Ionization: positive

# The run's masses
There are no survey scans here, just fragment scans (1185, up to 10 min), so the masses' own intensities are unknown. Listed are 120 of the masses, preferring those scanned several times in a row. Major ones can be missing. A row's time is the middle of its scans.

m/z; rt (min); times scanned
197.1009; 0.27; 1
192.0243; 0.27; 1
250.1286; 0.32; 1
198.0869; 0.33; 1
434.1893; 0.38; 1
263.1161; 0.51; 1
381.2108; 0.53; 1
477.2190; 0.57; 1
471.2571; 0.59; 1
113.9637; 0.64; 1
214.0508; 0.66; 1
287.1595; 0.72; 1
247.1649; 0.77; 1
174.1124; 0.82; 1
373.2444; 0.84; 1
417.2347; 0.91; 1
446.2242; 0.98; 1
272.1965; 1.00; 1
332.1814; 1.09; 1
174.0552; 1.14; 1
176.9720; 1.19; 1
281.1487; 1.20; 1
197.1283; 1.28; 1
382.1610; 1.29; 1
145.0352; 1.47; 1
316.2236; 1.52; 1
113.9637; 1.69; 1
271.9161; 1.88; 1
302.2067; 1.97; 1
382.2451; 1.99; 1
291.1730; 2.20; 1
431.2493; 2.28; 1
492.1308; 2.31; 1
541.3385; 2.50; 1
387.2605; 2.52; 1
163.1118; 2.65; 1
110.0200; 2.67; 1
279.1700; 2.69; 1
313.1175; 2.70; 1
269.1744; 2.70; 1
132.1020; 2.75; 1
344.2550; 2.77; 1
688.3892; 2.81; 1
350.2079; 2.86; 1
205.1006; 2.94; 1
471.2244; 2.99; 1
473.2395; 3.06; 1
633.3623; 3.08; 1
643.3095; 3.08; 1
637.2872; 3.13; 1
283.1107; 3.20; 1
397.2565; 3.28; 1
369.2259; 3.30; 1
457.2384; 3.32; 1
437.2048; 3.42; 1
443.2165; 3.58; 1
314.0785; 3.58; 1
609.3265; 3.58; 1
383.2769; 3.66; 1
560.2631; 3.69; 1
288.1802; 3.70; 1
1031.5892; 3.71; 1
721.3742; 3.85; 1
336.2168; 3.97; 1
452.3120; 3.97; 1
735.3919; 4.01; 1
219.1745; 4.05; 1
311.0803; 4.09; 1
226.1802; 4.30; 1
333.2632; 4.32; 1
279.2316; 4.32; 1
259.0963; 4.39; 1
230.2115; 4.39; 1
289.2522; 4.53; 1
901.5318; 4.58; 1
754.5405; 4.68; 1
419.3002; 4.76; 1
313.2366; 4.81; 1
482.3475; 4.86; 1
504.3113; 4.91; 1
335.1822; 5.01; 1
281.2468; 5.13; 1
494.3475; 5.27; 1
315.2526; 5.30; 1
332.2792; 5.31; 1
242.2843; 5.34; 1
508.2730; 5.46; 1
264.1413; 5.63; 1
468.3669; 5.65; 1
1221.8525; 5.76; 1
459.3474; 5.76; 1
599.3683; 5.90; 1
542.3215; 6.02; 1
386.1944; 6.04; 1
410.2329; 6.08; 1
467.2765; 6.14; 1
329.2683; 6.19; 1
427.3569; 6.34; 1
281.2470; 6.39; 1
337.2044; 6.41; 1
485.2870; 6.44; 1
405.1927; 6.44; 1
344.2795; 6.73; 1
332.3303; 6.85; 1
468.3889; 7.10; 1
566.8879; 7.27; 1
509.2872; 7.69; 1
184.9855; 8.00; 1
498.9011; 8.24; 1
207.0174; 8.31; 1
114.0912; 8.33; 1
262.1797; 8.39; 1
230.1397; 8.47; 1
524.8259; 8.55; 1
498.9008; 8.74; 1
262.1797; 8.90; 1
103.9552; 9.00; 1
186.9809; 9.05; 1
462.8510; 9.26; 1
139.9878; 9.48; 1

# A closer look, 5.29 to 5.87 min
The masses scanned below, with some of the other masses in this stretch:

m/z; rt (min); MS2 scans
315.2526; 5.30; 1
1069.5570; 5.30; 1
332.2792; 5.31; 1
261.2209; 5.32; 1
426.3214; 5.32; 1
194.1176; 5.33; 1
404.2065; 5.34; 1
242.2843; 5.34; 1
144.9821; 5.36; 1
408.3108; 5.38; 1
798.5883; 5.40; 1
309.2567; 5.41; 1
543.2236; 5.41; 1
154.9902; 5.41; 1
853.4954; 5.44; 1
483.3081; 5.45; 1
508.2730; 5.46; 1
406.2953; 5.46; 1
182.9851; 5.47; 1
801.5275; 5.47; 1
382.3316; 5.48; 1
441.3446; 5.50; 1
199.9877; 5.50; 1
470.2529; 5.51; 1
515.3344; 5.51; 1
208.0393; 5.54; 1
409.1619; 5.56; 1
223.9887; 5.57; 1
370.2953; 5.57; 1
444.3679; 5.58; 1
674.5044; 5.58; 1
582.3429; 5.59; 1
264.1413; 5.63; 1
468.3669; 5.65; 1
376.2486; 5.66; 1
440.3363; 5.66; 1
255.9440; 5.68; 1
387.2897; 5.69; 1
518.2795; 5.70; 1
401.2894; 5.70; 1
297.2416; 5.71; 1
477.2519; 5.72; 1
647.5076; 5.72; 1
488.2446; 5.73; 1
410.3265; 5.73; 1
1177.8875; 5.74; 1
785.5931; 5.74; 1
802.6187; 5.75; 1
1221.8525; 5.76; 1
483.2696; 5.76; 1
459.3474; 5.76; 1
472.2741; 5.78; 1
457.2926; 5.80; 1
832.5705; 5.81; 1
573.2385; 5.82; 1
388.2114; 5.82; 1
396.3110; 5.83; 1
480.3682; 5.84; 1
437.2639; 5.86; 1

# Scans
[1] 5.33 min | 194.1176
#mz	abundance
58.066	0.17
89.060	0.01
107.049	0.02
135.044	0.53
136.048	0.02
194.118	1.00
Tentatively (4-carboxyphenyl)methyl-trimethylazanium, C[N+](C)(C)Cc1ccc(C(=O)O)cc1 (C11H16NO2, [M]+).
Candidates for C11H16NO2 [M]+, with the chance of each:
(4-carboxyphenyl)methyl-trimethylazanium, C[N+](C)(C)Cc1ccc(C(=O)O)cc1 (58%)
(3-carboxyphenyl)methyl-trimethylazanium, C[N+](C)(C)Cc1cccc(C(=O)O)c1 (6%)
something else (36%)
Assigned peaks:
m/z 194.118 C11H16NO2+ (precursor)
m/z 135.044 C8H7O2+ (loss of C3H9N)
m/z 107.049 C7H7O+ (loss of C4H9NO)
m/z 58.066 C3H8N+ (loss of C8H8O2)

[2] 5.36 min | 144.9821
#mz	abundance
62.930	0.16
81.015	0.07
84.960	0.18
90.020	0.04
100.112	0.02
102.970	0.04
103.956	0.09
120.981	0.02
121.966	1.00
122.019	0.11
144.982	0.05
Reads as inorganic or metal-containing ion.

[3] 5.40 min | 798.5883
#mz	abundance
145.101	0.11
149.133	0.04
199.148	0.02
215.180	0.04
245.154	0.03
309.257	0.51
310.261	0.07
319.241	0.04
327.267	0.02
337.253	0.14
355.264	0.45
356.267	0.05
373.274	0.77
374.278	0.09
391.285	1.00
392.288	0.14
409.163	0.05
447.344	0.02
Likely 12-Ketolithocholic acid, CC(CCC(=O)O)C1CCC2C3CCC4CC(O)CCC4(C)C3CC(=O)C12C or a close isomer (C24H38O4, [2M+NH4]+). Class: Steroids and steroid derivatives. Another ion of the same compound would help confirm this.
Assigned peaks:
m/z 409.163 C24H25O6+
m/z 391.285 C24H39O4+
m/z 373.274 C24H37O3+
m/z 355.264 C24H35O2+
m/z 337.253 C24H33O+
m/z 309.257 C23H33+
m/z 215.180 C16H23+
m/z 145.101 C11H13+

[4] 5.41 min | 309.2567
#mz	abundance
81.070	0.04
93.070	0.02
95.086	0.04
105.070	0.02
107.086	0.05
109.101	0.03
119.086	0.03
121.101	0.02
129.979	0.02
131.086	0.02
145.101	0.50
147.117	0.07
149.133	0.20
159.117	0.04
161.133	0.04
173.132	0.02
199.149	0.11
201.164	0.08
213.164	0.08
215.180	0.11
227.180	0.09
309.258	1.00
Ion formula C23H33+; adduct and structure open. Possibly formed in the source.
Assigned peaks:
m/z 309.258 C23H33+ (precursor)
m/z 227.180 C17H23+ (loss of C6H10)
m/z 215.180 C16H23+ (loss of C7H10)
m/z 213.164 C16H21+ (loss of C7H12)
m/z 201.164 C15H21+ (loss of C8H12)
m/z 199.149 C15H19+ (loss of C8H14)
m/z 173.132 C13H17+ (loss of C10H16)
m/z 161.133 C12H17+ (loss of C11H16)
m/z 159.117 C12H15+ (loss of C11H18)
m/z 149.133 C11H17+ (loss of C12H16)
m/z 147.117 C11H15+ (loss of C12H18)
m/z 145.101 C11H13+ (loss of C12H20)
m/z 131.086 C10H11+ (loss of C13H22)
m/z 121.101 C9H13+ (loss of C14H20)
m/z 119.086 C9H11+ (loss of C14H22)
m/z 109.101 C8H13+
m/z 107.086 C8H11+
m/z 105.070 C8H9+
m/z 95.086 C7H11+
m/z 93.070 C7H9+
m/z 81.070 C6H9+

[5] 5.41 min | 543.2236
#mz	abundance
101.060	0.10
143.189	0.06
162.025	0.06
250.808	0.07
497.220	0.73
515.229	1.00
Losses from the precursor: CO to 515.229, CH2O2 to 497.220. Ranked ion formulas (unconfirmed): C29H35O10+, score 0.66; C30H31N4O6+, score 0.09. If right, neutral C29H34O10, [M+H]+. Assuming C29H35O10+: fragment formulas: 515.229 C28H35O9+, 497.220 C28H33O8+, 101.060 C5H9O2+. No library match.

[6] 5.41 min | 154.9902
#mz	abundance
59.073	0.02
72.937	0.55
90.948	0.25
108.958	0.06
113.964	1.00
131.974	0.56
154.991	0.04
Reads as inorganic or metal-containing ion.

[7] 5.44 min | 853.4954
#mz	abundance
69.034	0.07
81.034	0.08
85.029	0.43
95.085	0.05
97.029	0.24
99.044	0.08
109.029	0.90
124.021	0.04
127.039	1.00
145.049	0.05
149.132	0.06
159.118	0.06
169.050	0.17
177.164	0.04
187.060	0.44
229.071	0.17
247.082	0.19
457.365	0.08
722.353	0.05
C45H73O15+; most likely C45H72O15 as [M+H]+. No structure assigned.
Assigned peaks:
m/z 247.082 C10H15O7+
m/z 229.071 C10H13O6+
m/z 187.060 C8H11O5+
m/z 177.164 C13H21+
m/z 169.050 C8H9O4+
m/z 159.118 C12H15+
m/z 149.132 C11H17+
m/z 145.049 C6H9O4+
m/z 127.039 C6H7O3+
m/z 109.029 C6H5O2+
m/z 99.044 C5H7O2+
m/z 97.029 C5H5O2+
m/z 95.085 C7H11+
m/z 85.029 C4H5O2+
m/z 81.034 C5H5O+
m/z 69.034 C4H5O+

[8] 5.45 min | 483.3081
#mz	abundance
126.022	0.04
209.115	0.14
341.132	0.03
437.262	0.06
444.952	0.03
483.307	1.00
Ion formula C28H44NaO5+; adduct and structure open. This scan alone may not settle the call.

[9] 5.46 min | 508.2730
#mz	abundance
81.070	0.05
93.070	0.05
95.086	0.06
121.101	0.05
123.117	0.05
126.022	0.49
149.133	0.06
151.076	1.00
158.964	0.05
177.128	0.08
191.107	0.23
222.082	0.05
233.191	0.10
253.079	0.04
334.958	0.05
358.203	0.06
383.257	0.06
C27H42NO6S+; most likely C27H41NO6S as [M+H]+. No structure assigned.
Candidates for C27H41NO6S [M+H]+, with the chance of each:
CC(=CCCC1(C)CCc2cc(O)c(C)c(C)c2O1)CCC=C(C)CCC(=O)NCCS(=O)(=O)O (in silico) (21%)
something else (79%)
Assigned peaks:
m/z 383.257 C25H35O3+ (loss of C2H7NO3S)
m/z 358.203 C21H28NO4+ (loss of C6H14O2S)
m/z 233.191 C16H25O+
m/z 191.107 C12H15O2+
m/z 177.128 C12H17O+
m/z 151.076 C9H11O2+
m/z 149.133 C11H17+
m/z 126.022 C2H8NO3S+
m/z 123.117 C9H15+
m/z 121.101 C9H13+
m/z 95.086 C7H11+
m/z 93.070 C7H9+
m/z 81.070 C6H9+

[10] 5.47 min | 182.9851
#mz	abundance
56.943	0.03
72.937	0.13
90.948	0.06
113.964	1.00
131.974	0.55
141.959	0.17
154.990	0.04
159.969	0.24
Reads as inorganic or metal-containing ion.

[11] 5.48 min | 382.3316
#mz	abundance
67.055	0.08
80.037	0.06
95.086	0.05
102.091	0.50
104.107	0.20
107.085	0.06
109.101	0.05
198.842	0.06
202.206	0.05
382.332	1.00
Tentative composition C23H44NO3+.
Candidates for C23H44NO3 [M]+, with the chance of each:
CCCCCC=CCC=CCCCCCCCC(=O)OOCC[N+](C)(C)C (in silico) (10%)
something else (90%)
Assigned peaks:
m/z 382.332 C23H44NO3+ (precursor)
m/z 109.101 C8H13+
m/z 107.085 C8H11+
m/z 104.107 C5H14NO+
m/z 102.091 C5H12NO+
m/z 95.086 C7H11+
m/z 67.055 C5H7+

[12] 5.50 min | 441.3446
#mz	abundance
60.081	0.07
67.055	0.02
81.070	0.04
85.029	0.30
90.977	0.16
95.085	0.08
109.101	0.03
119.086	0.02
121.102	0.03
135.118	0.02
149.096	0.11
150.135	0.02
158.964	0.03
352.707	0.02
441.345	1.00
Tentative composition C26H46N2NaO2+. Another ion of the same compound would help confirm this.
Assigned peaks:
m/z 441.345 C26H46N2NaO2+ (precursor)
m/z 149.096 C10H13O+
m/z 135.118 C10H15+
m/z 121.102 C9H13+
m/z 119.086 C9H11+
m/z 109.101 C8H13+
m/z 95.085 C7H11+
m/z 85.029 C4H5O2+
m/z 81.070 C6H9+
m/z 67.055 C5H7+
m/z 60.081 C3H10N+

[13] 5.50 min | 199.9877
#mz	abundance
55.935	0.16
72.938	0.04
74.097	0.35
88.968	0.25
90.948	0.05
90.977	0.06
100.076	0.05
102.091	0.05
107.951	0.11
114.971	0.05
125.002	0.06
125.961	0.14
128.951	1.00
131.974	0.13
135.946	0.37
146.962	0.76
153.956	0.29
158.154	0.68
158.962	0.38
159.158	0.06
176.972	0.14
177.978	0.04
Reads as iron adduct ion (FeC5H8N2O3+).

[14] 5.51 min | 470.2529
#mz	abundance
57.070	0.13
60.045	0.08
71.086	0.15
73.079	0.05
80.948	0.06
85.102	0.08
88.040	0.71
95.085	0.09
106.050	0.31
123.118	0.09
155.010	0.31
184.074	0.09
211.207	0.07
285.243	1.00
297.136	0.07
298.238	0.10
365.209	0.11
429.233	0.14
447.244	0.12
Tentatively the lipid LPS 14:0 (C20H40NO9P, [M+H]+).
Assigned peaks:
m/z 365.209 C17H34O6P+ (loss of C3H7NO3)
m/z 298.238 C17H32NO3+ (loss of C3H9O6P)
m/z 285.243 C17H33O3+ (loss of C3H8NO6P)
m/z 211.207 C14H27O+
m/z 184.074 C5H15NO4P+
m/z 155.010 C3H8O5P+
m/z 123.118 C9H15+
m/z 106.050 C3H8NO3+
m/z 95.085 C7H11+
m/z 88.040 C3H6NO2+
m/z 85.102 C6H13+
m/z 71.086 C5H11+
m/z 60.045 C2H6NO+
m/z 57.070 C4H9+

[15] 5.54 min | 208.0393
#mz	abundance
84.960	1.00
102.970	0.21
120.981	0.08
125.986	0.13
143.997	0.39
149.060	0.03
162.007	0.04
Reads as calcium adduct ion (CaC7H10N3O2+).

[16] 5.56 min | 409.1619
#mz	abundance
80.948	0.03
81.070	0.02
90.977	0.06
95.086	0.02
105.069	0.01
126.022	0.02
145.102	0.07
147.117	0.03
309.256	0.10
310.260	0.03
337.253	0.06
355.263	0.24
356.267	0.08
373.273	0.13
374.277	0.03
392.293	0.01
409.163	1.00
Ion formula C22H26NaO6+; adduct and structure open. Another ion of the same compound would help confirm this.

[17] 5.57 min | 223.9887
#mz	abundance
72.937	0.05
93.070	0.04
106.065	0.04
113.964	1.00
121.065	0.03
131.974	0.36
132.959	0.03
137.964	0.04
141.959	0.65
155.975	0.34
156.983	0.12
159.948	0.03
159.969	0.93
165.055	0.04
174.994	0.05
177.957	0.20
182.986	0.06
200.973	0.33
Reads as inorganic or metal-containing ion.

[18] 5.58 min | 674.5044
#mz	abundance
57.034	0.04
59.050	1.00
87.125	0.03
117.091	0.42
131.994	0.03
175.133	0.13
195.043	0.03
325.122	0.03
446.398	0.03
[M+NH4]+ of C33H68O12, probably PPG (11), CC(O)COC(C)COC(C)COC(C)COC(C)COC(C)COC(C)COC(C)COC(C)COC(C)COC(C)CO.
Candidates for C33H68O12 [M+NH4]+, with the chance of each:
PPG (11), CC(O)COC(C)COC(C)COC(C)COC(C)COC(C)COC(C)COC(C)COC(C)COC(C)COC(C)CO (81%)
something else (19%)
Assigned peaks:
m/z 175.133 C9H19O3+
m/z 117.091 C6H13O2+
m/z 59.050 C3H7O+
m/z 57.034 C3H5O+

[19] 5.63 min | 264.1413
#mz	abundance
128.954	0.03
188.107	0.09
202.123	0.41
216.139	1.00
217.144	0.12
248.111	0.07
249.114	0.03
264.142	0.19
Formula only (level 4): C15H21NOS, [M+H]+.
Assigned peaks:
m/z 264.142 C15H22NOS+ (precursor)
m/z 248.111 C14H18NOS+ (loss of CH4)
m/z 216.139 C14H18NO+ (loss of CH4S)
m/z 202.123 C13H16NO+ (loss of C2H6S)
m/z 188.107 C12H14NO+ (loss of C3H8S)

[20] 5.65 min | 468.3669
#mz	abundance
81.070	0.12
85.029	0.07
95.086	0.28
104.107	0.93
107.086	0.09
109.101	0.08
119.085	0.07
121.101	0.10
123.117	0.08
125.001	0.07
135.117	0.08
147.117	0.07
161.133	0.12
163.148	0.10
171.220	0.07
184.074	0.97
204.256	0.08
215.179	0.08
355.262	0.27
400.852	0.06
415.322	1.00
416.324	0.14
By mass alone: 163.148 C12H19+, 161.133 C12H17+, 147.117 C11H15+, 135.117 C10H15+, 123.117 C9H15+, 121.101 C9H13+, 119.085 C9H11+, 109.101 C8H13+, 107.086 C8H11+, 104.107 C5H14NO+, 95.086 C7H11+, 85.029 C4H5O2+, 81.070 C6H9+. No formula scored well. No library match.

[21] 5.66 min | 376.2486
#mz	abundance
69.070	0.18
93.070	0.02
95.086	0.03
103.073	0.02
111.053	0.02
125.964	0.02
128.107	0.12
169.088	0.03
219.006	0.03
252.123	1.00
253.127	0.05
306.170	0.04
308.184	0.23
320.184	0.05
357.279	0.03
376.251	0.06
Ion formula C22H34NO4+; adduct and structure open.
Assigned peaks:
m/z 376.251 C22H34NO4+ (precursor)
m/z 320.184 C18H26NO4+ (loss of C4H8)
m/z 252.123 C13H18NO4+ (loss of C9H16)
m/z 128.107 C7H14NO+
m/z 69.070 C5H9+

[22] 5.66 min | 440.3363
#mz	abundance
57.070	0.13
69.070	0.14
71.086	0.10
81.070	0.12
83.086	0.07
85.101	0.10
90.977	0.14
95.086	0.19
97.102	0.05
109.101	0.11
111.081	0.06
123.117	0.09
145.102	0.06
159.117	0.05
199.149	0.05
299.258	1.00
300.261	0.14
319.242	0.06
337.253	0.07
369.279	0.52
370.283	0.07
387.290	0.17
Likely Cholic Acid, Methyl Ester, COC(=O)CCC(C)C1CCC2C3C(O)CC4CC(O)CCC4(C)C3CC(O)C12C or a close isomer (C25H42O5, [M+NH4]+). Class: Steroids and steroid derivatives.
Candidates for C25H42O5 [M+NH4]+, with the chance of each:
Cholic Acid, Methyl Ester, COC(=O)CCC(C)C1CCC2C3C(O)CC4CC(O)CCC4(C)C3CC(O)C12C (18%)
CC(CC(C)C1CCC2C3C(O)CC4CC(O)CCC4(C)C3CC(O)C12C)C(=O)O (7%)
7-Methyl-cholic acid, CC(CCC(=O)O)C1CCC2C3C(CC(O)C12C)C1(C)CCC(O)CC1CC3(C)O (7%)
CC(CCC(=O)O)C1CCC2C3C(O)CC4CC(O)CC(C)C4(C)C3CC(O)C12C (3%)
something else (65%)
Assigned peaks:
m/z 387.290 C25H39O3+ (loss of 2 H2O + NH3)
m/z 369.279 C25H37O2+
m/z 337.253 C24H33O+
m/z 299.258 C18H35O3+ (loss of C7H11NO2)
m/z 199.149 C15H19+
m/z 159.117 C12H15+
m/z 145.102 C11H13+
m/z 123.117 C9H15+
m/z 111.081 C7H11O+
m/z 109.101 C8H13+
m/z 97.102 C7H13+
m/z 95.086 C7H11+
m/z 85.101 C6H13+
m/z 83.086 C6H11+
m/z 81.070 C6H9+
m/z 71.086 C5H11+
m/z 69.070 C5H9+
m/z 57.070 C4H9+

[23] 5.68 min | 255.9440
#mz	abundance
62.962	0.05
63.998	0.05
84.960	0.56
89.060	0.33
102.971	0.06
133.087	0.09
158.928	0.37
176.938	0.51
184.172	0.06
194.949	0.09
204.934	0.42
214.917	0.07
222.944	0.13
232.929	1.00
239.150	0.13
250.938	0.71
Reads as inorganic or metal-containing ion.

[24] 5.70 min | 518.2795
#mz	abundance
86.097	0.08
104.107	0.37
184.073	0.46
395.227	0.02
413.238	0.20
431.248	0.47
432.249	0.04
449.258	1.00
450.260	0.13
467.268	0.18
By mass alone: 104.107 C5H14NO+, 86.097 C5H12N+. Ranked ion formulas (unconfirmed): C25H44NO8S+, score 0.14. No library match.

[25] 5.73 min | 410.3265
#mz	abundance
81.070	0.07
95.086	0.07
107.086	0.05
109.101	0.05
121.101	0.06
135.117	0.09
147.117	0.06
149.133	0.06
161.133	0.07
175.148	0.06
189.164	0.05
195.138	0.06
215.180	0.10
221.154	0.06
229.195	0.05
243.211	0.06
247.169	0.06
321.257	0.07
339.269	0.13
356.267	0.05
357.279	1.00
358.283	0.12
ChenoDeoxyCholic acid, CC(CCC(=O)O)C1CCC2C3C(O)CC4CC(O)CCC4(C)C3CCC12C or a close isomer (C24H40O4, [M+NH4]+). Class: Steroids and steroid derivatives.
Assigned peaks:
m/z 357.279 C24H37O2+ (loss of 2 H2O + NH3)
m/z 339.269 C24H35O+
m/z 321.257 C24H33+
m/z 221.154 C14H21O2+ (loss of C10H23NO2)
m/z 215.180 C16H23+
m/z 195.138 C12H19O2+
m/z 189.164 C14H21+
m/z 175.148 C13H19+
m/z 161.133 C12H17+
m/z 149.133 C11H17+
m/z 147.117 C11H15+
m/z 135.117 C10H15+
m/z 121.101 C9H13+
m/z 109.101 C8H13+
m/z 107.086 C8H11+
m/z 95.086 C7H11+
m/z 81.070 C6H9+

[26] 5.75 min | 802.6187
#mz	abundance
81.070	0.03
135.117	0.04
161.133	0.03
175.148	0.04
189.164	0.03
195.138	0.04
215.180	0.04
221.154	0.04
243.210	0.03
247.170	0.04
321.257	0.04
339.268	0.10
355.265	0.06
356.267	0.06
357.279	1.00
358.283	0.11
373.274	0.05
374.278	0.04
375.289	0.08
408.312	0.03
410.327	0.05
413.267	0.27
Elutes with scan 25, and the two masses fit one molecule, C24H40O4, as [M+NH4]+ there and [2M+NH4]+ here. That would make the ion C48H84NO8+.
Assigned peaks:
m/z 413.267 C26H37O4+
m/z 410.327 C24H44NO4+
m/z 375.289 C24H39O3+
m/z 373.274 C24H37O3+
m/z 357.279 C24H37O2+
m/z 355.265 C24H35O2+
m/z 339.268 C24H35O+
m/z 215.180 C16H23+

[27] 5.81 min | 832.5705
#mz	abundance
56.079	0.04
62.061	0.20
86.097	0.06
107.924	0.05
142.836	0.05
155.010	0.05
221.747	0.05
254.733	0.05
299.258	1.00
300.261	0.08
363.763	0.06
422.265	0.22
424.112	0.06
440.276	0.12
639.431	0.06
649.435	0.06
Tentatively the lipid PC 38:5 (C46H82NO8P, [M+Na]+). What was isolated is the M+2 isotope of that ion.

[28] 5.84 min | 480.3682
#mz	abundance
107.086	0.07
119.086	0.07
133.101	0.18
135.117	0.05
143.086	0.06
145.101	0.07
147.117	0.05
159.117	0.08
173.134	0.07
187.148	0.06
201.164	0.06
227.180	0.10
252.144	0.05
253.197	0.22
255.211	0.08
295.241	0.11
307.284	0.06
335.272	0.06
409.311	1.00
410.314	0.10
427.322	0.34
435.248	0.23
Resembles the [M+NH4]+ spectrum of trihydroxycholestanoic acid (CC(CCCC(C)C1CCC2C3C(O)CC4CC(O)CCC4(C)C3CC(O)C12C)C(=O)O, m/z 468.3684); the precursor differs by +C. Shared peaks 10, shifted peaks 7. Ion C28H50NO5+, neutral C28H46O5. The scaffold is a hypothesis.
Assigned peaks:
m/z 427.322 C28H43O3+ (loss of 2 H2O + NH3)
m/z 409.311 C28H41O2+
m/z 255.211 C19H27+
m/z 253.197 C19H25+
m/z 227.180 C17H23+
m/z 201.164 C15H21+
m/z 187.148 C14H19+
m/z 159.117 C12H15+
m/z 147.117 C11H15+
m/z 145.101 C11H13+
m/z 143.086 C11H11+
m/z 135.117 C10H15+
m/z 133.101 C10H13+
m/z 119.086 C9H11+
m/z 107.086 C8H11+

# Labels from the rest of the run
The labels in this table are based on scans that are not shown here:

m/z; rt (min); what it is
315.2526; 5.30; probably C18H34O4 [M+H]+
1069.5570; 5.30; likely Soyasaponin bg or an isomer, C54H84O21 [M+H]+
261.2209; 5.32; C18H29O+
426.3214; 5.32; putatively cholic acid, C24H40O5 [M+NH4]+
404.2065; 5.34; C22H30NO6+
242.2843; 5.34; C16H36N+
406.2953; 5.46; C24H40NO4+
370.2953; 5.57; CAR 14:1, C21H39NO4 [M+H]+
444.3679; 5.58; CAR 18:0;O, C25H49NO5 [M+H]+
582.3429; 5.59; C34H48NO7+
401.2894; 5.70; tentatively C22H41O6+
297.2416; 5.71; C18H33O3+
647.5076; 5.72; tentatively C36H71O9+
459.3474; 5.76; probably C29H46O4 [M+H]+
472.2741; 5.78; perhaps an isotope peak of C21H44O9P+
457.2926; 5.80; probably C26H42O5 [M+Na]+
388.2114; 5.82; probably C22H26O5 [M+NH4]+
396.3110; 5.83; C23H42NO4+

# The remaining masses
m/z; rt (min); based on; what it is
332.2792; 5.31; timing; probably [M+NH4]+ of the molecule that gives 315.2526 (C18H34O4)
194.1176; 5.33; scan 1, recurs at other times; tentatively (4-carboxyphenyl)methyl-trimethylazanium, C11H16NO2 [M]+, usually a lab contaminant (perhaps background, or a peak's tail)
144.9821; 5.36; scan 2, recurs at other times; probably an inorganic or metal-containing ion (perhaps background, or a peak's tail)
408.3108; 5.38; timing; probably [M+NH4]+ of the molecule that gives 798.5883 (likely 12-Ketolithocholic acid or an isomer)
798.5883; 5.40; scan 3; likely 12-Ketolithocholic acid or an isomer, C24H38O4 [2M+NH4]+
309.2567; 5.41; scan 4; probably C23H33+
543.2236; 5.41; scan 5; unknown
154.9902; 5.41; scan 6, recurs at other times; probably an inorganic or metal-containing ion (perhaps background, or a peak's tail)
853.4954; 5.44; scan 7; probably C45H72O15 [M+H]+
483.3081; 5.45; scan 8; probably C28H44NaO5+
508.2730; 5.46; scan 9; probably C27H41NO6S [M+H]+
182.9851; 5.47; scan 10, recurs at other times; probably an inorganic or metal-containing ion (perhaps background, or a peak's tail)
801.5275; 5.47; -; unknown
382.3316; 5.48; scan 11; tentatively C23H44NO3+
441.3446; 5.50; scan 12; tentatively C26H46N2NaO2+
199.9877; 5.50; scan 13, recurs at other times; probably an iron adduct ion (perhaps background, or a peak's tail)
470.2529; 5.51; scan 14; tentatively LPS 14:0, C20H40NO9P [M+H]+
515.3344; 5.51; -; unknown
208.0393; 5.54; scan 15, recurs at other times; probably a calcium adduct ion (perhaps background, or a peak's tail)
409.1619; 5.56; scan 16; probably C22H26NaO6+
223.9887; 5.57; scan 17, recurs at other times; probably an inorganic or metal-containing ion (perhaps background, or a peak's tail)
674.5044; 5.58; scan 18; likely PPG (11), C33H68O12 [M+NH4]+, usually a lab contaminant
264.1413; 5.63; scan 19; probably C15H21NOS [M+H]+
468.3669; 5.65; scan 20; unknown
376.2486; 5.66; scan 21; C22H34NO4+
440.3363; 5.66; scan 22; likely Cholic Acid, Methyl Ester or an isomer, C25H42O5 [M+NH4]+
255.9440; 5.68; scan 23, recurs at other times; probably an inorganic or metal-containing ion (perhaps background, or a peak's tail)
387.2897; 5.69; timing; probably [M+H-2H2O]+ of the molecule that gives 440.3363 (likely Cholic Acid, Methyl Ester or an isomer)
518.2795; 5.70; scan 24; unknown
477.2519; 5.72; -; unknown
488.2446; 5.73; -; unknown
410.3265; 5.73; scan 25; ChenoDeoxyCholic acid or an isomer, C24H40O4 [M+NH4]+
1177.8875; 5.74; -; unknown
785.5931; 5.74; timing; probably [2M+H]+ of the molecule that gives 410.3265 (ChenoDeoxyCholic acid or an isomer)
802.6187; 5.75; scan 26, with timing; probably [2M+NH4]+ of the molecule that gives 410.3265 (ChenoDeoxyCholic acid or an isomer)
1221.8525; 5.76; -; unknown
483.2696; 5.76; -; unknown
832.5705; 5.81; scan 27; perhaps an isotope peak of C46H82NNaO8P+
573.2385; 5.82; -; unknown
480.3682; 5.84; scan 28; probably C28H46O5 [M+NH4]+
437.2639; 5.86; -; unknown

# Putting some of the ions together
- At 5.30 min, 2 masses probably come from one molecule, C18H34O4: 315.2526 [M+H]+ and 332.2792 [M+NH4]+.
- At 5.40 min, 2 masses probably come from one molecule, likely 12-Ketolithocholic acid or an isomer (C24H38O4): 798.5883 [2M+NH4]+ and 408.3108 [M+NH4]+.
- At 5.66 min, 2 masses probably come from one molecule, likely Cholic Acid, Methyl Ester or an isomer (C25H42O5): 440.3363 [M+NH4]+ and 387.2897 [M+H-2H2O]+.
- At 5.73 min, 3 masses probably come from one molecule, ChenoDeoxyCholic acid or an isomer (C24H40O4): 410.3265 [M+NH4]+, 785.5931 [2M+H]+ and 802.6187 [2M+NH4]+.